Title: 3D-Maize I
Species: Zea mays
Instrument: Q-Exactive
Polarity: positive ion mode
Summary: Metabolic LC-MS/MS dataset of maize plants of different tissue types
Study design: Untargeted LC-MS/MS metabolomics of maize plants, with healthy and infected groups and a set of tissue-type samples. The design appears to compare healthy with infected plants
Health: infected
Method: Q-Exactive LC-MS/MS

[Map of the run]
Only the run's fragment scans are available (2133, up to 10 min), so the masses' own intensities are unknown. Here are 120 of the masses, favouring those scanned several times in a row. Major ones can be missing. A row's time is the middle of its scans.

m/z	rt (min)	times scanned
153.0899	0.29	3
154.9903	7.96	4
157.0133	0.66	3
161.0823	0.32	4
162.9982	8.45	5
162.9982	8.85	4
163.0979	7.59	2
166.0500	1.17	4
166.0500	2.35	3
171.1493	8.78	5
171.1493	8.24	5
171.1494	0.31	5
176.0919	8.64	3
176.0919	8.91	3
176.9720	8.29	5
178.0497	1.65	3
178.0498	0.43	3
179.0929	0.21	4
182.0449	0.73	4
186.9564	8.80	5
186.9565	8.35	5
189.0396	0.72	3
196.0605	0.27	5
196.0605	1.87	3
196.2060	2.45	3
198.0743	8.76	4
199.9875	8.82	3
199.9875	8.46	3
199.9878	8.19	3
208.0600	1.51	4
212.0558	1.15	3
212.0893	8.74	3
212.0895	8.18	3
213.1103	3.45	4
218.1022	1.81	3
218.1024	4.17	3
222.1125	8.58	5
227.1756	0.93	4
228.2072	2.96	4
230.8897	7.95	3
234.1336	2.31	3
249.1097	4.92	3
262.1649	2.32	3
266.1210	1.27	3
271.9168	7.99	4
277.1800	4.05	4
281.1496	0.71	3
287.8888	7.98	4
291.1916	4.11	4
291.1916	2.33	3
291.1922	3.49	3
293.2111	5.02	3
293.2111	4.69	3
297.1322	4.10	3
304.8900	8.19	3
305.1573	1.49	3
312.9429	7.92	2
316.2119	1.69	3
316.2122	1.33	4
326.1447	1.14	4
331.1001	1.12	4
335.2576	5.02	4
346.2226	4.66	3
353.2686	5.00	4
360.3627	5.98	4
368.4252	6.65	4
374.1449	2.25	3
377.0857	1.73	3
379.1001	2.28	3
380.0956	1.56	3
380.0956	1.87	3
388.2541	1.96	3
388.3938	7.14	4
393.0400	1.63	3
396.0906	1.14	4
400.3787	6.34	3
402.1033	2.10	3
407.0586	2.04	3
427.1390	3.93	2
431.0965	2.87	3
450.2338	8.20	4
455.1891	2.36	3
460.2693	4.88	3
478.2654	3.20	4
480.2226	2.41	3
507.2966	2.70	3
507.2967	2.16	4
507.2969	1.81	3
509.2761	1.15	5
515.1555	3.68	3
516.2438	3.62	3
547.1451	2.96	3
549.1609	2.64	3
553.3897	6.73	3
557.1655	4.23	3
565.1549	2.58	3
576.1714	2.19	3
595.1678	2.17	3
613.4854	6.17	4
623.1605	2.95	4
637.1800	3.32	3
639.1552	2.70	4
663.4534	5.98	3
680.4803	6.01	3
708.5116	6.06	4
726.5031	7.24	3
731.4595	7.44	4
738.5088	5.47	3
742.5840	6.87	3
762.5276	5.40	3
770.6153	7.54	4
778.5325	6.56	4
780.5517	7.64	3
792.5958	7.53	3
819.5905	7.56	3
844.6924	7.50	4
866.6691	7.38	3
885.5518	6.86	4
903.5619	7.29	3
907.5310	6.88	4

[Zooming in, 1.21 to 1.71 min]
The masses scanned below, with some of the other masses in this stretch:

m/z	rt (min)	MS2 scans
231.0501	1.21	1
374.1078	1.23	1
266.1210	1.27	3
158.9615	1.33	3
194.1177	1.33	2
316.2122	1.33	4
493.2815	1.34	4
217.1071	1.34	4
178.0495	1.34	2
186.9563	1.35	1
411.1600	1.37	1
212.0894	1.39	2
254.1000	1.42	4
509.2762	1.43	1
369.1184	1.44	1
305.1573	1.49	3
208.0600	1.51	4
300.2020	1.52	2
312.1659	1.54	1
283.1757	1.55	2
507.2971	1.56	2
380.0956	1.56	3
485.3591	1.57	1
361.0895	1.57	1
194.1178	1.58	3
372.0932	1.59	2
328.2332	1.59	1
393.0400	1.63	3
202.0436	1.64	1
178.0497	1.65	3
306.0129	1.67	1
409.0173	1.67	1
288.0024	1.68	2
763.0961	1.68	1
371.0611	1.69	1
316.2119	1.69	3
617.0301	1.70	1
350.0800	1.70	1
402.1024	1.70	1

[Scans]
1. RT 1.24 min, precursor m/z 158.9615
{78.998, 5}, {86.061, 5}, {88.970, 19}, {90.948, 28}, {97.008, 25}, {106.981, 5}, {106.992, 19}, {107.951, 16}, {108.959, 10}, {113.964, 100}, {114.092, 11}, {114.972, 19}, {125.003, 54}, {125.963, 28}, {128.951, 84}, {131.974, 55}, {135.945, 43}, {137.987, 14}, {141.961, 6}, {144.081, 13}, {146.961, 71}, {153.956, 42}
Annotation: Reads as salt cluster ion. (p = 0.80)

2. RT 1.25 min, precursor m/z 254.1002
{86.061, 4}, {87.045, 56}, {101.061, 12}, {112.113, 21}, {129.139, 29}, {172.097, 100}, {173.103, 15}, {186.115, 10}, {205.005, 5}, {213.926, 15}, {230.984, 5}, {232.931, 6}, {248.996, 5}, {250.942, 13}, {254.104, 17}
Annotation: Tentative composition C10H17NNaO5+. This scan alone may not settle the call.

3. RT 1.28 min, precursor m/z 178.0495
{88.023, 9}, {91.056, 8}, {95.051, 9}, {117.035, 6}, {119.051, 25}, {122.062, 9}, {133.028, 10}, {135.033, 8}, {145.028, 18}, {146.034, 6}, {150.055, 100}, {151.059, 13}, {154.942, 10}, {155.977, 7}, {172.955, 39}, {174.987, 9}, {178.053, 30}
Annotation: Ion C9H8NO3+, likely [M+H]+ of C9H7NO3; structure open. This scan alone may not settle the call. (p = 0.77).
Peak assignments: 133.028 C8H5O2+ (loss of CH3NO); 150.055 C8H8NO2+ (loss of CO)
Ranked candidates: 5-Methoxyisatin, COc1ccc2c(c1)C(=O)C(=O)N2 as [M+H]+: 0.07; 2-Hydroxy-7-methoxy-2H-1,4-benzoxazin-3(4H)-one, COc1ccc2c(c1)OC(O)C(=O)N2 as [M+H-H2O]+: 0.03; not listed: 0.90

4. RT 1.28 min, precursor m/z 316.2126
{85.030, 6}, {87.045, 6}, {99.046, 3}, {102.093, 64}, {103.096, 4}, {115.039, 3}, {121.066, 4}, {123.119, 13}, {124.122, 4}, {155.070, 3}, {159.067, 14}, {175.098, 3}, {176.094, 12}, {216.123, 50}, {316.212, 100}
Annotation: Tentative composition C16H30NO5+. This scan alone may not settle the call.

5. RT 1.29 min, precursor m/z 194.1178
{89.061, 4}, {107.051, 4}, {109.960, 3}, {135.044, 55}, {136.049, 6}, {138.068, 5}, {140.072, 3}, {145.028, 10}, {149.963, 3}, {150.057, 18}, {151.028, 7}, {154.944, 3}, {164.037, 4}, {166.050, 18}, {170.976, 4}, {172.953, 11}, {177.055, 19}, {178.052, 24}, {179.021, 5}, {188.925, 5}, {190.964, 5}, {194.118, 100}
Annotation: The ion is C11H16NO2+. This scan alone may not settle the call.

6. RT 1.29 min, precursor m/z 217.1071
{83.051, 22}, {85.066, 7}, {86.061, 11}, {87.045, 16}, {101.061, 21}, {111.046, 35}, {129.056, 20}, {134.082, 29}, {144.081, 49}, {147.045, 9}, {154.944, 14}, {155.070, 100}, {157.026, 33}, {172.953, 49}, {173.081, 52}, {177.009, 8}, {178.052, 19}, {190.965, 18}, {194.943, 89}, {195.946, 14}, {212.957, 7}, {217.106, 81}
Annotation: Small ions: 144.081 C10H10N+.

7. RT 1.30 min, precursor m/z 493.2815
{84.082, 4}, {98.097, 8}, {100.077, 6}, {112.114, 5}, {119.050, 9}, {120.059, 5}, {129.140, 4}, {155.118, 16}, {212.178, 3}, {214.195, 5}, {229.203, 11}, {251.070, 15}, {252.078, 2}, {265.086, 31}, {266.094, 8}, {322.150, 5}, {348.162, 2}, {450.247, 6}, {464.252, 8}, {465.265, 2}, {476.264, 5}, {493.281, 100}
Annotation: Tentatively O=C1C2c3cc(ccc3OC2c2ccc(O)cc2)C2CC(O)=NCCCN1CCCCNCCCN2 or a related isomer (C28H36N4O4, [M+H]+). (p = 0.52).
Peak assignments: 98.097 C6H12N+; 119.050 C8H7O+; 155.118 C8H15N2O+; 229.203 C11H25N4O+; 251.070 C16H11O3+; 252.078 C14H10N3O2+; 265.086 C17H13O3+; 266.094 C15H12N3O2+; 493.281 precursor
Ranked candidates for C28H36N4O4 [M+H]+: O=C1C2c3cc(ccc3OC2c2ccc(O)cc2)C2CC(O)=NCCCN1CCCCNCCCN2: 0.35; O=C1CC2NCCCNCCCCN(CCCN1)C(=O)C=Cc1ccc(O)c(c1)Oc1ccc2cc1: 0.12; O=C1CC2NCCCNCCCCN(CCCN1)C(=O)C1c3c(cccc32)OC1c1ccc(O)cc1: 0.11; O=C1CC2NCCCCNCCCN(CCCN1)C(=O)C1c3cc2ccc3OC1c1ccc(O)cc1: 0.06; not listed: 0.36

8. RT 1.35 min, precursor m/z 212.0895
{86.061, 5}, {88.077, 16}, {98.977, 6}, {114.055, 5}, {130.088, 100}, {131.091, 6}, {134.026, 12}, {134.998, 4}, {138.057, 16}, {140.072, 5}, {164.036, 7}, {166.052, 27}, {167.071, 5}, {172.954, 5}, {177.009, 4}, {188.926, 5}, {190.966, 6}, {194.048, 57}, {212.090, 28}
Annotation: Ion C8H15NNaO4+, likely [M+Na]+ of C8H15NO4; structure open. Much of the strong signal is not assigned to this ion.

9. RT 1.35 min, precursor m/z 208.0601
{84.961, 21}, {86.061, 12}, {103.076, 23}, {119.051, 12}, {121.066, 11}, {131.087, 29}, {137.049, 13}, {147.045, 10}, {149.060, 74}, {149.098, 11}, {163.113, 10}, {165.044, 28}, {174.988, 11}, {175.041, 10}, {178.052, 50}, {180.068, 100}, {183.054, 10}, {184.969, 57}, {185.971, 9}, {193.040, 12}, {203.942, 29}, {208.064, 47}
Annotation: The ion is C10H10NO4+. This scan alone may not settle the call.

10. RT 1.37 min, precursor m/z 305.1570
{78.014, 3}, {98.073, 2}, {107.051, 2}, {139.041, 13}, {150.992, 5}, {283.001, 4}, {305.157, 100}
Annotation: Tentative composition C12H26NaO7+. This ion alone may not settle the call.

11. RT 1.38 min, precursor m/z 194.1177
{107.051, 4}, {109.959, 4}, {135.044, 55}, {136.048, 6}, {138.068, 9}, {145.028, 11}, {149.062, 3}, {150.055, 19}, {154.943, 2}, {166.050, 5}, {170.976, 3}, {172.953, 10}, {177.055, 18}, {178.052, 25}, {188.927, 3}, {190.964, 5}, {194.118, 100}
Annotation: Tentative composition C11H16NO2+. (p = 0.52).
Peak assignments: 135.044 C8H7O2+ (loss of C3H9N); 138.068 C8H10O2+•; 150.055 C8H8NO2+ (loss of C3H8); 194.118 precursor

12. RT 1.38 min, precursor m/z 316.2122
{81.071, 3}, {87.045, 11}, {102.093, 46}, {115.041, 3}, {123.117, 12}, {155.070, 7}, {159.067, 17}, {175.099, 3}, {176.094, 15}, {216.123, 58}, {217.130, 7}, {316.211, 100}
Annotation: The ion is C16H30NO5+. This scan alone may not settle the call. (p = 0.97).
Peak assignments: 81.071 C6H9+; 123.117 C9H15+; 155.070 C8H11O3+; 159.067 C10H9NO+•; 216.123 C10H18NO4+; 316.211 precursor
Ranked candidates for C16H29NO5 [M+H]+: COC(=O)CCC(=O)OCCN1C(C)(C)CC(O)CC1(C)C: 0.19; CC1(C)CC(O)CC(C)(C)N1CCOC(=O)CCCC(=O)O (in silico): 0.05; C=C(CC(=O)OC)OOCCN1C(C)(C)CC(O)CC1(C)C: 0.05; COC(=O)CCC(=O)OCCN1C(C)(C)CCC(O)C1(C)C: 0.04; not listed: 0.67

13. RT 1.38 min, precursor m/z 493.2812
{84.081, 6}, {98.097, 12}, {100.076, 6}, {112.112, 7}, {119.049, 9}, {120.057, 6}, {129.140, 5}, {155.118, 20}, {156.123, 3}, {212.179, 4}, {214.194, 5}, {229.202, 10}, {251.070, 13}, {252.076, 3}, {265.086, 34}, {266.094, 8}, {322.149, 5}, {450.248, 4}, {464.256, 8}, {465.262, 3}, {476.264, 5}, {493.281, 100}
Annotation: Tentatively O=C1C2c3cc(ccc3OC2c2ccc(O)cc2)C2CC(O)=NCCCN1CCCCNCCCN2 or a related isomer (C28H36N4O4, [M+H]+). (p = 0.51). Class: 2-arylbenzofuran flavonoids. This scan alone may not settle the call.
Peak assignments: 84.081 C5H10N+; 98.097 C6H12N+; 100.076 C5H10NO+; 112.112 C7H14N+; 119.049 C8H7O+; 120.057 C8H8O+•; 155.118 C8H15N2O+; 229.202 C11H25N4O+; 251.070 C16H11O3+; 265.086 C17H13O3+; 266.094 C15H12N3O2+; 464.256 C27H34N3O4+ (loss of CH3N); 493.281 precursor
Ranked candidates for C28H36N4O4 [M+H]+: O=C1C2c3cc(ccc3OC2c2ccc(O)cc2)C2CC(O)=NCCCN1CCCCNCCCN2: 0.30; O=C1CC2NCCCCNCCCN(CCCN1)C(=O)C1c3cc2ccc3OC1c1ccc(O)cc1: 0.07; O=C1CC2NCCCNCCCCN(CCCN1)C(=O)C=Cc1ccc(O)c(c1)Oc1ccc2cc1: 0.06; O=C1CC2NCCCNCCCCN(CCCN1)C(=O)C1c3c(cccc32)OC1c1ccc(O)cc1: 0.05; not listed: 0.52

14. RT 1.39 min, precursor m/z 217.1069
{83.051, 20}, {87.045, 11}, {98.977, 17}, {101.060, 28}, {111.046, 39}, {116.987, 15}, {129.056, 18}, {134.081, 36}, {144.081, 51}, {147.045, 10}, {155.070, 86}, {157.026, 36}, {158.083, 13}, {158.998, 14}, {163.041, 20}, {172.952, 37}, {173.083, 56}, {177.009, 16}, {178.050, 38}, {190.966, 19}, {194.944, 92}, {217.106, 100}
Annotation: Small ions: 144.081 C10H10N+, 101.060 C5H9O2+.

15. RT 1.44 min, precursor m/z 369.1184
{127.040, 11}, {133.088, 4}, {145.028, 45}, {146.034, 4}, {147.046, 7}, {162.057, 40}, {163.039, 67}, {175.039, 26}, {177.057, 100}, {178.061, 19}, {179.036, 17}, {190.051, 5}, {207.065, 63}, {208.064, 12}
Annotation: The ion is C17H21O9+. This scan alone may not settle the call. (p = 0.98).
Peak assignments: 127.040 C6H7O3+; 145.028 C9H5O2+; 163.039 C9H7O3+; 175.039 C10H7O3+; 207.065 C11H11O4+

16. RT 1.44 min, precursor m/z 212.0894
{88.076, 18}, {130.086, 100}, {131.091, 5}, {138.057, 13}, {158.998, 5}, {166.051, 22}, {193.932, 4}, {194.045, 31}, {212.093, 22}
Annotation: Ion C8H15NNaO4+, likely [M+Na]+ of C8H15NO4; structure open. (p = 0.74). Class: Carboxylic acids and derivatives.
Peak assignments: 88.076 C4H10NO+; 130.086 C6H12NO2+ (loss of C2H3NaO2)

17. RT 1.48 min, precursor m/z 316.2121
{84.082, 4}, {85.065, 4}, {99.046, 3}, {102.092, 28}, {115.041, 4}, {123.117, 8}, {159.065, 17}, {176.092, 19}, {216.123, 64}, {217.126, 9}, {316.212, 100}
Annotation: [M+H]+ of C16H29NO5; best candidate, uncertain: COC(=O)CCC(=O)OCCN1C(C)(C)CC(O)CC1(C)C. (p = 0.64).
Peak assignments: 85.065 C5H9O+; 102.092 C5H12NO+; 123.117 C9H15+; 159.065 C7H11O4+; 176.092 C7H14NO4+; 216.123 C10H18NO4+; 316.212 precursor
Ranked candidates for C16H29NO5 [M+H]+: COC(=O)CCC(=O)OCCN1C(C)(C)CC(O)CC1(C)C: 0.64; C=C(CC(=O)OC)OOCCN1C(C)(C)CC(O)CC1(C)C: 0.06; COC(=O)CCC(=O)OCCN1C(C)(C)CCC(O)C1(C)C: 0.03; not listed: 0.27

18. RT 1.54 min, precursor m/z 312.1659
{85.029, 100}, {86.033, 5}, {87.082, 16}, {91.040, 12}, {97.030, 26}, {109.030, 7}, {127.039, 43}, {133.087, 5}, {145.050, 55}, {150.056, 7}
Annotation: Tentative composition C12H26NO8+. This ion alone may not settle the call. (p = 0.67).
Peak assignments: 85.029 C4H5O2+; 127.039 C6H7O3+; 145.050 C6H9O4+; 150.056 C8H8NO2+

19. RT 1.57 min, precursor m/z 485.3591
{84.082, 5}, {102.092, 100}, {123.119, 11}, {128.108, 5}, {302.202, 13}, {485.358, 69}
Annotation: Ion C26H49N2O6+, likely [M+H]+ of C26H48N2O6; structure open. This scan alone may not settle the call. (p = 0.86).
Peak assignments: 84.082 C5H10N+; 102.092 C5H12NO+; 128.108 C7H14NO+; 485.358 precursor
Ranked candidates for C26H48N2O6 [M+H]+: CC1(C)CC(OC(=O)CCC(=O)OC2CC(C)(C)N(CCO)C(C)(C)C2)CC(C)(C)N1CCO: 0.40; CCON1C(C)(C)CC(OC(=O)CCC(=O)OC2CC(C)(C)N(OCC)C(C)(C)C2)CC1(C)C: 0.04; not listed: 0.56

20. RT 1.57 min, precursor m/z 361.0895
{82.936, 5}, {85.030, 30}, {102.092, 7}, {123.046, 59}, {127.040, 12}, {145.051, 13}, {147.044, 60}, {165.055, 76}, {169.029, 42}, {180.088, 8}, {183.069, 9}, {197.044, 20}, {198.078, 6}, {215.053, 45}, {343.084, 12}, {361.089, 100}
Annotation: Ion C16H18NaO8+, likely [M+Na]+ of C16H18O8; structure open. (p = 0.99). Class: Organooxygen compounds.
Peak assignments: 145.051 C6H9O4+; 147.044 C9H7O2+; 165.055 C9H9O3+; 215.053 C7H12NaO6+; 361.089 precursor
Ranked candidates for C16H18O8 [M+Na]+: O=C(C=Cc1ccc(O)cc1)OC1CC(O)(C(=O)O)CC(O)C1O: 0.25; 4-P-Coumaroylquinic acid, O=C(C=Cc1ccc(O)cc1)OC1C(O)CC(O)(C(=O)O)CC1O: 0.13; O=C(C=Cc1ccc(O)cc1)OC(=O)C1(O)CC(O)C(O)C(O)C1: 0.05; O=C(C=Cc1ccc(O)cc1)OC1(C(=O)O)CC(O)C(O)C(O)C1: 0.04; not listed: 0.53

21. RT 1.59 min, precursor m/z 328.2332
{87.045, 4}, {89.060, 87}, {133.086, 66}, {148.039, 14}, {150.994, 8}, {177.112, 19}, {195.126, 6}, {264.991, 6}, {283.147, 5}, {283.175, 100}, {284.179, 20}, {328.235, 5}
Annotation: [M+NH4]+ of C14H30O7; best candidate, uncertain: CCOCCOCCOCCOCCOCCOCCO. (p = 0.61). Class: Organooxygen compounds.
Peak assignments: 87.045 C4H7O2+; 89.060 C4H9O2+; 133.086 C6H13O3+; 177.112 C8H17O4+; 283.175 C12H27O7+ (loss of C2H7N); 328.235 precursor
Ranked candidates for C14H30O7 [M+NH4]+: CCOCCOCCOCCOCCOCCOCCO: 0.61; not listed: 0.39

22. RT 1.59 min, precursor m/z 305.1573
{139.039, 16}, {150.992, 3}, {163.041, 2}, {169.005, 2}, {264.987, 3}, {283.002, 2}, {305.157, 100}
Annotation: [M+Na]+ of C12H26O7, probably Hexaethylene glycol, OCCOCCOCCOCCOCCOCCO. (p = 0.88). Class: Organooxygen compounds. This ion alone may not settle the call.
Peak assignments: 139.039 C7H7O3+; 305.157 precursor

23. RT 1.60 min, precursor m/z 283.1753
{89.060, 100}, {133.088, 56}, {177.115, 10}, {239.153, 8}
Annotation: Elutes with scan 22, and together they fit one molecule, C12H26O7, as [M+Na]+ there and [M+H]+ here. Hexaethylene glycol, C12H26O7, [M+H]+, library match (level 2). SMILES OCCOCCOCCOCCOCCOCCO.
Peak assignments: 89.060 C4H9O2+

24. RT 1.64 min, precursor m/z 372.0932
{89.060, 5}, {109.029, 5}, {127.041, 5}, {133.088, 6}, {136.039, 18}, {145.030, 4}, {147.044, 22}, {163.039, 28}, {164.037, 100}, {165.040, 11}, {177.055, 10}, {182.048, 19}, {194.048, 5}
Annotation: Small ions: 109.029 C6H5O2+, 89.060 C4H9O2+.

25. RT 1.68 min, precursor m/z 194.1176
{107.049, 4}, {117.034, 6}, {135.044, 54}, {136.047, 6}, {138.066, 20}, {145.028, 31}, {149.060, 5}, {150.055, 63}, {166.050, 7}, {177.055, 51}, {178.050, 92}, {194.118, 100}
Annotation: Tentative composition C11H16NO2+.

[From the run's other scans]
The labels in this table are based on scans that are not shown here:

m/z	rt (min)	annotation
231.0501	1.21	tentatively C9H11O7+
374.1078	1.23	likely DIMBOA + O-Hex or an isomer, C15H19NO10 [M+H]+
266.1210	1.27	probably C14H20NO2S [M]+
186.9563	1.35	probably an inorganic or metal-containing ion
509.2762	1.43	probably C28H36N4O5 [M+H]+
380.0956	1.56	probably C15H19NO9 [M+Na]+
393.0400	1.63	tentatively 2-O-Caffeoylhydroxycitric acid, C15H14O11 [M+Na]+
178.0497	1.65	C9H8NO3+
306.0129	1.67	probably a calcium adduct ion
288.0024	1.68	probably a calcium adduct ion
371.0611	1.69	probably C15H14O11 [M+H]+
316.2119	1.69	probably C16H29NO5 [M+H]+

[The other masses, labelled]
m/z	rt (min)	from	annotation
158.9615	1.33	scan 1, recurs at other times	probably a salt cluster ion (perhaps background, or a peak's tail)
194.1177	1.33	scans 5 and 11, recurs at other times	probably C11H16NO2+ (perhaps background, or a peak's tail)
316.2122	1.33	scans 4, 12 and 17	tentatively COC(=O)CCC(=O)OCCN1C(C)(C)CC(O)CC1(C)C, C16H29NO5 [M+H]+, usually a lab contaminant
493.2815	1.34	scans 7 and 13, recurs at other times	tentatively O=C1C2c3cc(ccc3OC2c2ccc(O)cc2)C2CC(O)=NCCCN1CCCCNCCCN2 or an isomer, C28H36N4O4 [M+H]+ (perhaps background, or a peak's tail)
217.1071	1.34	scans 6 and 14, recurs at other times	not assigned (perhaps background, or a peak's tail)
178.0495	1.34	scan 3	probably C9H7NO3 [M+H]+
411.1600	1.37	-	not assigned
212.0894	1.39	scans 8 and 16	probably C8H15NO4 [M+Na]+ (the spectrum may be mixed)
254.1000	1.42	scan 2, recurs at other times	tentatively C10H17NNaO5+ (perhaps background, or a peak's tail)
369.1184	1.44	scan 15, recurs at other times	probably C17H21O9+ (perhaps background, or a peak's tail)
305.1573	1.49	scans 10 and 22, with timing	probably [M+Na]+ of the molecule that gives 283.1757 (putatively Hexaethylene glycol), usually a lab contaminant
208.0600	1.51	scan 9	probably C10H10NO4+
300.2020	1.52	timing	probably [M+NH4]+ of the molecule that gives 283.1757 (putatively Hexaethylene glycol), usually a lab contaminant
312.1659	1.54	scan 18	tentatively C12H26NO8+
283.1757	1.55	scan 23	putatively Hexaethylene glycol, C12H26O7 [M+H]+, usually a lab contaminant
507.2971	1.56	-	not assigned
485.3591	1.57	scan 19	probably C26H48N2O6 [M+H]+
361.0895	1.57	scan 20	probably C16H18O8 [M+Na]+
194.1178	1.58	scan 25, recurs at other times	tentatively C11H16NO2+ (perhaps background, or a peak's tail)
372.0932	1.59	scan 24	not assigned
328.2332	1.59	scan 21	tentatively CCOCCOCCOCCOCCOCCOCCO, C14H30O7 [M+NH4]+, usually a lab contaminant
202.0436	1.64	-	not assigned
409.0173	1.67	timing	probably [M+K]+ of the molecule that gives 371.0611 (C15H14O11)
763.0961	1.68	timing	probably [2M+Na]+ of the molecule that gives 371.0611 (C15H14O11)
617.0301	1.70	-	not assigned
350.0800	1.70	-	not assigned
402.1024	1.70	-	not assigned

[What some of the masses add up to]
- At 1.55 min, 3 masses probably come from one molecule, putatively Hexaethylene glycol (C12H26O7), usually a lab contaminant: 283.1757 [M+H]+, 305.1573 [M+Na]+ and 300.2020 [M+NH4]+.
- At 1.69 min, 3 masses probably come from one molecule, C15H14O11: 371.0611 [M+H]+, 409.0173 [M+K]+ and 763.0961 [2M+Na]+.